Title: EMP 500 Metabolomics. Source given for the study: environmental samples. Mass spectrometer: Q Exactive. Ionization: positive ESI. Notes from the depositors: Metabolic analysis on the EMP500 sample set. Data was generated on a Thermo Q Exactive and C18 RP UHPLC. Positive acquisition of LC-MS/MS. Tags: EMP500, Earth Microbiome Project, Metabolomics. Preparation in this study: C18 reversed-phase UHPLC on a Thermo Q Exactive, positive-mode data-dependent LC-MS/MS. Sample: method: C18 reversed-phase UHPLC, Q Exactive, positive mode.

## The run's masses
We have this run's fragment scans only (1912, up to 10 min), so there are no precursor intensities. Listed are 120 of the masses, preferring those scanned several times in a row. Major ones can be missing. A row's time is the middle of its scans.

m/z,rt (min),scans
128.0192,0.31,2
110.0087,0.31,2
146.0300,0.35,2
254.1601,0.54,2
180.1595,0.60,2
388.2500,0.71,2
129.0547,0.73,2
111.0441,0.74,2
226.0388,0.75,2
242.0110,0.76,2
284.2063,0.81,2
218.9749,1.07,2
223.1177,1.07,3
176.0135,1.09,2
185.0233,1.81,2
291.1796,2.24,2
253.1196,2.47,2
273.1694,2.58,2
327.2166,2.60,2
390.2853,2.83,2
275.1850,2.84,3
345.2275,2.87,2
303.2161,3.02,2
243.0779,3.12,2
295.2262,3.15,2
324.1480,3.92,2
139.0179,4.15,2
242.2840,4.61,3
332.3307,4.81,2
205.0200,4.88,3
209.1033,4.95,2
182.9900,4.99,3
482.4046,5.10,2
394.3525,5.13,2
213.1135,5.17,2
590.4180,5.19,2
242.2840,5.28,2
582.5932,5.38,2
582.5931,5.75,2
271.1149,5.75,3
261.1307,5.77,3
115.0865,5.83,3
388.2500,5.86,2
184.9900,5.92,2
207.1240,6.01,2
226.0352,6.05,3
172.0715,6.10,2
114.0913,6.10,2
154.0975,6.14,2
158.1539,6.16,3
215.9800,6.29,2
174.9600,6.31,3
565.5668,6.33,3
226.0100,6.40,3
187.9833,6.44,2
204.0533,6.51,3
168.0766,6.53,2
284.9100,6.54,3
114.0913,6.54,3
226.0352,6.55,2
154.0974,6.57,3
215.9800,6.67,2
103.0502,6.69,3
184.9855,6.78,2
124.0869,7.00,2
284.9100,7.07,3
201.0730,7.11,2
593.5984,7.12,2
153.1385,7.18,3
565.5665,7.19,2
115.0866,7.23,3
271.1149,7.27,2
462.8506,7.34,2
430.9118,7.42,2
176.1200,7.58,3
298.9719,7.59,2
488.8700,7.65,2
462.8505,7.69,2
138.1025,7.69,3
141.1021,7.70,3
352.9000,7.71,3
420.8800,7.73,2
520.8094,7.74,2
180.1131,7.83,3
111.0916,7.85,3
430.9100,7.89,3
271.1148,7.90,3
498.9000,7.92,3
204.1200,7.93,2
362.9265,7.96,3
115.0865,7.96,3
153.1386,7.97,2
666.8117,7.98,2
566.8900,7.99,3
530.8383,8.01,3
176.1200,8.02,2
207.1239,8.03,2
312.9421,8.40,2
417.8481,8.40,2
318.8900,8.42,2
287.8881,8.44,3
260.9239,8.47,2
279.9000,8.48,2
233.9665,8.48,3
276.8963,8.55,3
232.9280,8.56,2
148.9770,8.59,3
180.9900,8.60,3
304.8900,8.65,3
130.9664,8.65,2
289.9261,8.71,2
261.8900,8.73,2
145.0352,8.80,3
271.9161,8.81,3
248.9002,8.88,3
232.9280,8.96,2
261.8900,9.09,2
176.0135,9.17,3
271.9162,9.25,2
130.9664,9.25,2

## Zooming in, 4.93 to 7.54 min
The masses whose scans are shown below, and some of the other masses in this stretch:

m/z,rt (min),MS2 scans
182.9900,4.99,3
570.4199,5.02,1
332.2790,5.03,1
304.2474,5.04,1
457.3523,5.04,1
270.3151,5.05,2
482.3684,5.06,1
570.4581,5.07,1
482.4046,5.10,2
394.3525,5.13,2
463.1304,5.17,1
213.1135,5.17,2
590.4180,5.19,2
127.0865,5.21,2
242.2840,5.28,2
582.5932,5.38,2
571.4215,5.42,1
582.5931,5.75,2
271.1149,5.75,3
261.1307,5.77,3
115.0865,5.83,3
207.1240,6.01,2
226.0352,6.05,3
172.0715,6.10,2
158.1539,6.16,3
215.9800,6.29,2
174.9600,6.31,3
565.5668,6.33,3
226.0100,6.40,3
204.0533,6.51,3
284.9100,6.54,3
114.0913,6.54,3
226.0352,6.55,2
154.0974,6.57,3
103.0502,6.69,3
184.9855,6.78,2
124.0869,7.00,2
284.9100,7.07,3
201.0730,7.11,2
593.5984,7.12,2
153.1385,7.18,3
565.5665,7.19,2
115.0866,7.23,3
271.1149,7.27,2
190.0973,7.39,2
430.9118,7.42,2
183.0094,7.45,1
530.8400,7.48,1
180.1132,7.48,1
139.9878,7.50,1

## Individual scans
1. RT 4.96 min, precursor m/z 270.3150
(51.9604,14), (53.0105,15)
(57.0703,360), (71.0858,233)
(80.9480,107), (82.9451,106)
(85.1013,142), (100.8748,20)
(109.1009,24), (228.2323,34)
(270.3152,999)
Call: The ion is C18H40N+. Class: Organonitrogen compounds.
Peak assignments:
- 57.0703 C4H9+
- 71.0858 C5H11+
- 85.1013 C6H13+
- 270.3152 C18H40N+ precursor

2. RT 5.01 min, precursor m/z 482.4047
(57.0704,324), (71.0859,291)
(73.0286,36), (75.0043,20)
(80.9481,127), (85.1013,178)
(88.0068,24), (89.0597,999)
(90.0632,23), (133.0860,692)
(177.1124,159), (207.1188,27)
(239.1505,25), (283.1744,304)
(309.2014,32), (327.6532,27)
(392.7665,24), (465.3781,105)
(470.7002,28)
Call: C25H56NO7+; most likely C25H52O7 as [M+NH4]+. No structure assigned. Class: Organooxygen compounds.
Peak assignments:
- 57.0704 C4H9+
- 71.0859 C5H11+
- 85.1013 C6H13+
- 283.1744 C12H27O7+
- 465.3781 C25H53O7+

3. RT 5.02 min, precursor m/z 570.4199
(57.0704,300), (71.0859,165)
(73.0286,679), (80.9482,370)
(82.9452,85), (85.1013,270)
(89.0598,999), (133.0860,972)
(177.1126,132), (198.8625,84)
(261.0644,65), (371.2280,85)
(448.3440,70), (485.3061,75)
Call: C28H60NO10+; most likely C28H56O10 as [M+NH4]+. No structure assigned.
Ranked candidates for C28H56O10 [M+NH4]+:
- 0.25 CCCCCCCCCCCC(=O)OCCOCCOCCOCCOCCOCCOCCOCCO
- 0.75 none of these
Peak assignments:
- 57.0704 C4H9+
- 71.0859 C5H11+
- 73.0286 C3H5O2+
- 85.1013 C6H13+
- 89.0598 C4H9O2+
- 133.0860 C6H13O3+
- 177.1126 C8H17O4+
- 371.2280 C16H35O9+

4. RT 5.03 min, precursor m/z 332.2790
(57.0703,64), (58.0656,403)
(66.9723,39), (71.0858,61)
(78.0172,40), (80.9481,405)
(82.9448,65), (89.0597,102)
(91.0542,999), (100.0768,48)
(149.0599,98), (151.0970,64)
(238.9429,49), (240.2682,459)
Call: The ion is C18H38NO4+. A better scan would help confirm this.
Peak assignments:
- 57.0703 C4H9+
- 71.0858 C5H11+
- 91.0542 C7H7+
- 151.0970 C6H15O4+
- 240.2682 C16H34N+

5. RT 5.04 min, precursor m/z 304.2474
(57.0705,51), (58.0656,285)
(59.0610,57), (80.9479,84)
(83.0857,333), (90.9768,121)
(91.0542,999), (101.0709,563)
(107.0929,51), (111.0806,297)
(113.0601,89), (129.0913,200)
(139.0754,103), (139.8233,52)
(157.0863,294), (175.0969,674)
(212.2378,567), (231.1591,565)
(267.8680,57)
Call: The ion is C16H34NO4+.
Peak assignments:
- 57.0705 C4H9+
- 83.0857 C6H11+
- 91.0542 C7H7+
- 111.0806 C7H11O+
- 113.0601 C6H9O2+
- 129.0913 C7H13O2+
- 139.0754 C8H11O2+
- 157.0863 C8H13O3+
- 175.0969 C8H15O4+
- 212.2378 C14H30N+
- 231.1591 C12H23O4+

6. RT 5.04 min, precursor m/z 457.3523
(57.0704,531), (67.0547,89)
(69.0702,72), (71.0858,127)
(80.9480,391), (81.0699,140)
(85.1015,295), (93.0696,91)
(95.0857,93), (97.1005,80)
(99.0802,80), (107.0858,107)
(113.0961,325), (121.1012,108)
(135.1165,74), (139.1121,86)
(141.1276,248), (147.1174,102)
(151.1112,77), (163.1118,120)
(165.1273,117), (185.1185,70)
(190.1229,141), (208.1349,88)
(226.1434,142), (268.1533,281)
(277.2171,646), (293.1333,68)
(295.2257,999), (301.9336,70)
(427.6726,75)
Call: Best ion formula, uncertain: C26H49O6+.
Peak assignments:
- 57.0704 C4H9+
- 67.0547 C5H7+
- 69.0702 C5H9+
- 71.0858 C5H11+
- 81.0699 C6H9+
- 85.1015 C6H13+
- 93.0696 C7H9+
- 95.0857 C7H11+
- 97.1005 C7H13+
- 99.0802 C6H11O+
- 107.0858 C8H11+
- 113.0961 C7H13O+
- 121.1012 C9H13+
- 135.1165 C10H15+
- 139.1121 C9H15O+
- 141.1276 C9H17O+
- 147.1174 C11H15+
- 151.1112 C10H15O+
- 163.1118 C11H15O+
- 165.1273 C11H17O+
- 295.2257 C18H31O3+

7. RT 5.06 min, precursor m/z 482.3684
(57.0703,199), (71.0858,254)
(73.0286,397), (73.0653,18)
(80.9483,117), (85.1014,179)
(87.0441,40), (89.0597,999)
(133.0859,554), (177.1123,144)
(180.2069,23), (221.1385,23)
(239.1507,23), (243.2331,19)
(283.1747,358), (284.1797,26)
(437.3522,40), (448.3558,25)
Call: C24H52NO8+; most likely C24H48O8 as [M+NH4]+. No structure assigned. Class: Carboxylic acids and derivatives.
Ranked candidates for C24H48O8 [M+NH4]+:
- 0.06 CCCCCCCCCCCOCCOCCOCCOCCOCCOCCOC=O (in silico)
- 0.04 CCCCCCCCCCCC(=O)OCCOCCOCCOCCOCCOCCO
- 0.90 none of these
Peak assignments:
- 57.0703 C4H9+
- 71.0858 C5H11+
- 73.0286 C3H5O2+
- 85.1014 C6H13+
- 87.0441 C4H7O2+
- 89.0597 C4H9O2+
- 133.0859 C6H13O3+
- 177.1123 C8H17O4+
- 283.1747 C12H27O7+

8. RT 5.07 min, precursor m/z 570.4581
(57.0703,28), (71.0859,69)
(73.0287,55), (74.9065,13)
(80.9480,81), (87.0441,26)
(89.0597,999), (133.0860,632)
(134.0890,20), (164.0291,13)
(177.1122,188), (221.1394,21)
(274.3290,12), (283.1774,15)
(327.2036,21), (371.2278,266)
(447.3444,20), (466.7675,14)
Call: C29H64NO9+; most likely C29H60O9 as [M+NH4]+. No structure assigned. Class: Organooxygen compounds.
Ranked candidates for C29H60O9 [M+NH4]+:
- 0.26 CCCCCCCCCCCC(C)OCCOCCOCCOCCOCCOCCOCCOCCO
- 0.14 CCCCCCCCCCCCCOCCOCCOCCOCCOCCOCCOCCOCCO
- 0.04 CCCCCCCCCCC(CC)OCCOCCOCCOCCOCCOCCOCCOCCO (in silico)
- 0.03 CCCCCCC(CCCCCC)OCCOCCOCCOCCOCCOCCOCCOCCO (in silico)
- 0.53 none of these
Peak assignments:
- 71.0859 C5H11+
- 73.0287 C3H5O2+
- 89.0597 C4H9O2+
- 133.0860 C6H13O3+
- 177.1122 C8H17O4+
- 371.2278 C16H35O9+

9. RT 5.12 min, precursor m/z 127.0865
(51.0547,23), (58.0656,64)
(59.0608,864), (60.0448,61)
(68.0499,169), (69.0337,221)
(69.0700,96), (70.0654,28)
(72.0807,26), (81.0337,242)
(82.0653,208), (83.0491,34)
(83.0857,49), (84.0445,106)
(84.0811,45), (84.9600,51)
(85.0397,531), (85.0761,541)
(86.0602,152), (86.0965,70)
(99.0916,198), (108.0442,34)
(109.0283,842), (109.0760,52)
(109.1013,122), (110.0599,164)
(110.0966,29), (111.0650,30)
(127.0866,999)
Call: C6H11N2O+; most likely C6H10N2O as [M+H]+. No structure assigned.
Ranked candidates for C6H10N2O [M+H]+:
- 0.51 2,4-dimethyl-4,5-dihydro-1H-pyrimidin-6-one, CC1=NC(C)CC(=O)N1
- 0.12 2,5-dimethyl-4,5-dihydro-1H-pyrimidin-6-one, CC1=NCC(C)C(=O)N1
- 0.05 2-methyl-1,4,5,6-tetrahydro-1,3-diazepin-7-one, CC1=NCCCC(=O)N1
- 0.32 none of these
Peak assignments:
- 58.0656 C3H8N+
- 59.0608 C2H7N2+
- 60.0448 C2H6NO+
- 68.0499 C4H6N+
- 69.0337 C4H5O+
- 69.0700 C5H9+
- 81.0337 C5H5O+
- 82.0653 C5H8N+
- 84.0445 C4H6NO+
- 84.0811 C5H10N+
- 85.0397 C3H5N2O+
- 85.0761 C4H9N2+
- 86.0602 C4H8NO+
- 99.0916 C5H11N2+
- 109.0760 C6H9N2+
- 110.0599 C6H8NO+
- 127.0866 C6H11N2O+ precursor

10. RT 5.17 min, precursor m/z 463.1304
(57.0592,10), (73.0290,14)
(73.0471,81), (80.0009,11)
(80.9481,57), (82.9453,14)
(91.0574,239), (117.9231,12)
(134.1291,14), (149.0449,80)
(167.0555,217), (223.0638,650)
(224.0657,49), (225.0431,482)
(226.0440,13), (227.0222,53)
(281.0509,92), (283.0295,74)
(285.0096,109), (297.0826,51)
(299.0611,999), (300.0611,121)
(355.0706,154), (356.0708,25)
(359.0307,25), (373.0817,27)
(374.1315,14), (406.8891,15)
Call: Reads as siloxane background ion.

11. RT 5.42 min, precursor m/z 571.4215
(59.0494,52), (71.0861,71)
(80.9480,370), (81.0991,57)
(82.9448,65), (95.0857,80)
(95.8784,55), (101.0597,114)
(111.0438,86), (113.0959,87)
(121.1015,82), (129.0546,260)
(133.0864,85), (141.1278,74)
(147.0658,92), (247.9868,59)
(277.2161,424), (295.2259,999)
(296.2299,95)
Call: Small ions: 141.1278 C9H17O+, 133.0864 C6H13O3+, 121.1015 C9H13+, 95.0857 C7H11+, 71.0861 C5H11+, 59.0494 C3H7O+. No formula scored well. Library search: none.

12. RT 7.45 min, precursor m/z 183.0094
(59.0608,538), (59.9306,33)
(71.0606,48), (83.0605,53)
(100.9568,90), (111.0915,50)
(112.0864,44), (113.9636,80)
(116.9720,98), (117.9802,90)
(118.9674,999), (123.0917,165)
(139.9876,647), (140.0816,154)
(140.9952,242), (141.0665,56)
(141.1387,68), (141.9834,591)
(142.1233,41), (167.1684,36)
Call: Reads as inorganic or metal-containing ion. A better scan would help confirm this.

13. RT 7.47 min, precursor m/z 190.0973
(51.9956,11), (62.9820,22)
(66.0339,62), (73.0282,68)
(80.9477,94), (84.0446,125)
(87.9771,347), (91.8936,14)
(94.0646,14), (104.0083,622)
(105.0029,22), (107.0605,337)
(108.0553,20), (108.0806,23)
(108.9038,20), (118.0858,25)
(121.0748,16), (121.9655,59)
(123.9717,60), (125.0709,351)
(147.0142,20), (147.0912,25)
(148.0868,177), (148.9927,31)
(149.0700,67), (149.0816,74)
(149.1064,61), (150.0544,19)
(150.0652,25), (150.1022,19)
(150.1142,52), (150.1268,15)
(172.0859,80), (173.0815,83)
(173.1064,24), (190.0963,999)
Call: Best ion formula, uncertain: C10H12N3O+.

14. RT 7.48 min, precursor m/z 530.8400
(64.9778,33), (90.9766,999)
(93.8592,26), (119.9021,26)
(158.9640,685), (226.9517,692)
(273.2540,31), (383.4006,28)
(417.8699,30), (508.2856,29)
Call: Likely salt cluster ion: C5H9O12Cl2Na7K+.

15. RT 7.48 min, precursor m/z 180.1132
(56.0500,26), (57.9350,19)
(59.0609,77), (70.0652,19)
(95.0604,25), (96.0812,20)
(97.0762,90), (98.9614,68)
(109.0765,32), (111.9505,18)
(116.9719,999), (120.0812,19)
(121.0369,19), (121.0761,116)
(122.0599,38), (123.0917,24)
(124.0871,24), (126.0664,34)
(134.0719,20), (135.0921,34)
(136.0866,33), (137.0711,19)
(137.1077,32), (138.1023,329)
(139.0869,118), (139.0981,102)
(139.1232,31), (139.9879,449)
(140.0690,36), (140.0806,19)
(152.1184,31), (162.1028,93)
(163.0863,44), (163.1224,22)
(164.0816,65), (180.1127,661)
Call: C9H14N3O+; most likely C9H13N3O as [M+H]+. No structure assigned.

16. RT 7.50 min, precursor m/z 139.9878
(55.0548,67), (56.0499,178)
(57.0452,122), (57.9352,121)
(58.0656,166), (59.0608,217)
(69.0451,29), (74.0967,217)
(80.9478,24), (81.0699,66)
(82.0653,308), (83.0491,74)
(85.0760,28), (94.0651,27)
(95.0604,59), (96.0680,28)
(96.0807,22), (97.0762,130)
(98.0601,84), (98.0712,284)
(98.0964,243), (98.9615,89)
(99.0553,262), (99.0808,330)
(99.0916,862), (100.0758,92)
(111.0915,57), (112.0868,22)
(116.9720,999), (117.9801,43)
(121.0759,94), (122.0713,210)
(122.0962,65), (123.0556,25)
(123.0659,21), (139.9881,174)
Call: No formula scored well. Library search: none.

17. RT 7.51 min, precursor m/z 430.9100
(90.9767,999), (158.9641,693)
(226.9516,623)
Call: Reads as salt cluster ion.

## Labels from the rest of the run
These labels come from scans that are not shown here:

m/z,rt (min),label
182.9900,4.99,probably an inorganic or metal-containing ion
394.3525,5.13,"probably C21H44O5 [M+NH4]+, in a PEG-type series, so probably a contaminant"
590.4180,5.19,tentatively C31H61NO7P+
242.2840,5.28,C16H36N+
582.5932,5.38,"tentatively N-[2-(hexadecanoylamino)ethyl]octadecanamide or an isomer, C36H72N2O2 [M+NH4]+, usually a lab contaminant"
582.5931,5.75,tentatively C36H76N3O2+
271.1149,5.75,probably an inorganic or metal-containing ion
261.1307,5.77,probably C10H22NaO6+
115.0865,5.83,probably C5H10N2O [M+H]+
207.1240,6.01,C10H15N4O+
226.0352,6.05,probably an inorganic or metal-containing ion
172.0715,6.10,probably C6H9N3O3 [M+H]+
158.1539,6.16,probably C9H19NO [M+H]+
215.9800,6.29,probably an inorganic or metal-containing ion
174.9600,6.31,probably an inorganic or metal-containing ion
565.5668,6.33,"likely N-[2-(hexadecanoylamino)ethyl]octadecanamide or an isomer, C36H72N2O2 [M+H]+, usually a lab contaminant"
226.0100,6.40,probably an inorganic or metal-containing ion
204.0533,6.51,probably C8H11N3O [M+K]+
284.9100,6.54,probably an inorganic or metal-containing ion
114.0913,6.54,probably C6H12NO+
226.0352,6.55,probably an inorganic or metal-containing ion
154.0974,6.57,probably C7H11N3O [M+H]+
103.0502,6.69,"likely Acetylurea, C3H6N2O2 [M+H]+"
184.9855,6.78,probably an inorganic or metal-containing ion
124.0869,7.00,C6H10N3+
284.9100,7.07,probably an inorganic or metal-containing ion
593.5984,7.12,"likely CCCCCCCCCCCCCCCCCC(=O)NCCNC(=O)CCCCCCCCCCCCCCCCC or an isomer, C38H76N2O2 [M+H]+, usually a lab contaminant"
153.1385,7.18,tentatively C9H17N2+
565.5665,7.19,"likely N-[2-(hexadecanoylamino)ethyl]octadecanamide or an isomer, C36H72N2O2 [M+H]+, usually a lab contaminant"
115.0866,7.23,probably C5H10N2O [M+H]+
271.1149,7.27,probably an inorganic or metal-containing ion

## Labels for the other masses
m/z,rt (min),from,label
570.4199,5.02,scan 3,probably C28H56O10 [M+NH4]+
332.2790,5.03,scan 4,probably C18H38NO4+
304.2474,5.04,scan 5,C16H34NO4+
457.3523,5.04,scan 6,tentatively C26H49O6+
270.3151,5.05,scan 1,C18H40N+
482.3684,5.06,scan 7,probably C24H48O8 [M+NH4]+
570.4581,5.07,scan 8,"probably C29H60O9 [M+NH4]+, in a PEG-type series, so probably a contaminant"
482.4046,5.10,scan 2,"probably C25H52O7 [M+NH4]+, in a PEG-type series, so probably a contaminant"
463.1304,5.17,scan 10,probably a siloxane background ion
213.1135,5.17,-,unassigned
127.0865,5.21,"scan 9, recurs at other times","probably C6H10N2O [M+H]+ (perhaps background, or a peak's tail)"
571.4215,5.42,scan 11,unassigned
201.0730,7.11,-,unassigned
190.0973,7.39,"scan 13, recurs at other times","tentatively C10H12N3O+ (perhaps background, or a peak's tail)"
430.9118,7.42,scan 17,probably a salt cluster ion
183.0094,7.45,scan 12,probably an inorganic or metal-containing ion
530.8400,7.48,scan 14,probably a salt cluster ion
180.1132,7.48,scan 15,probably C9H13N3O [M+H]+
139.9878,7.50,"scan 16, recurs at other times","unassigned (perhaps background, or a peak's tail)"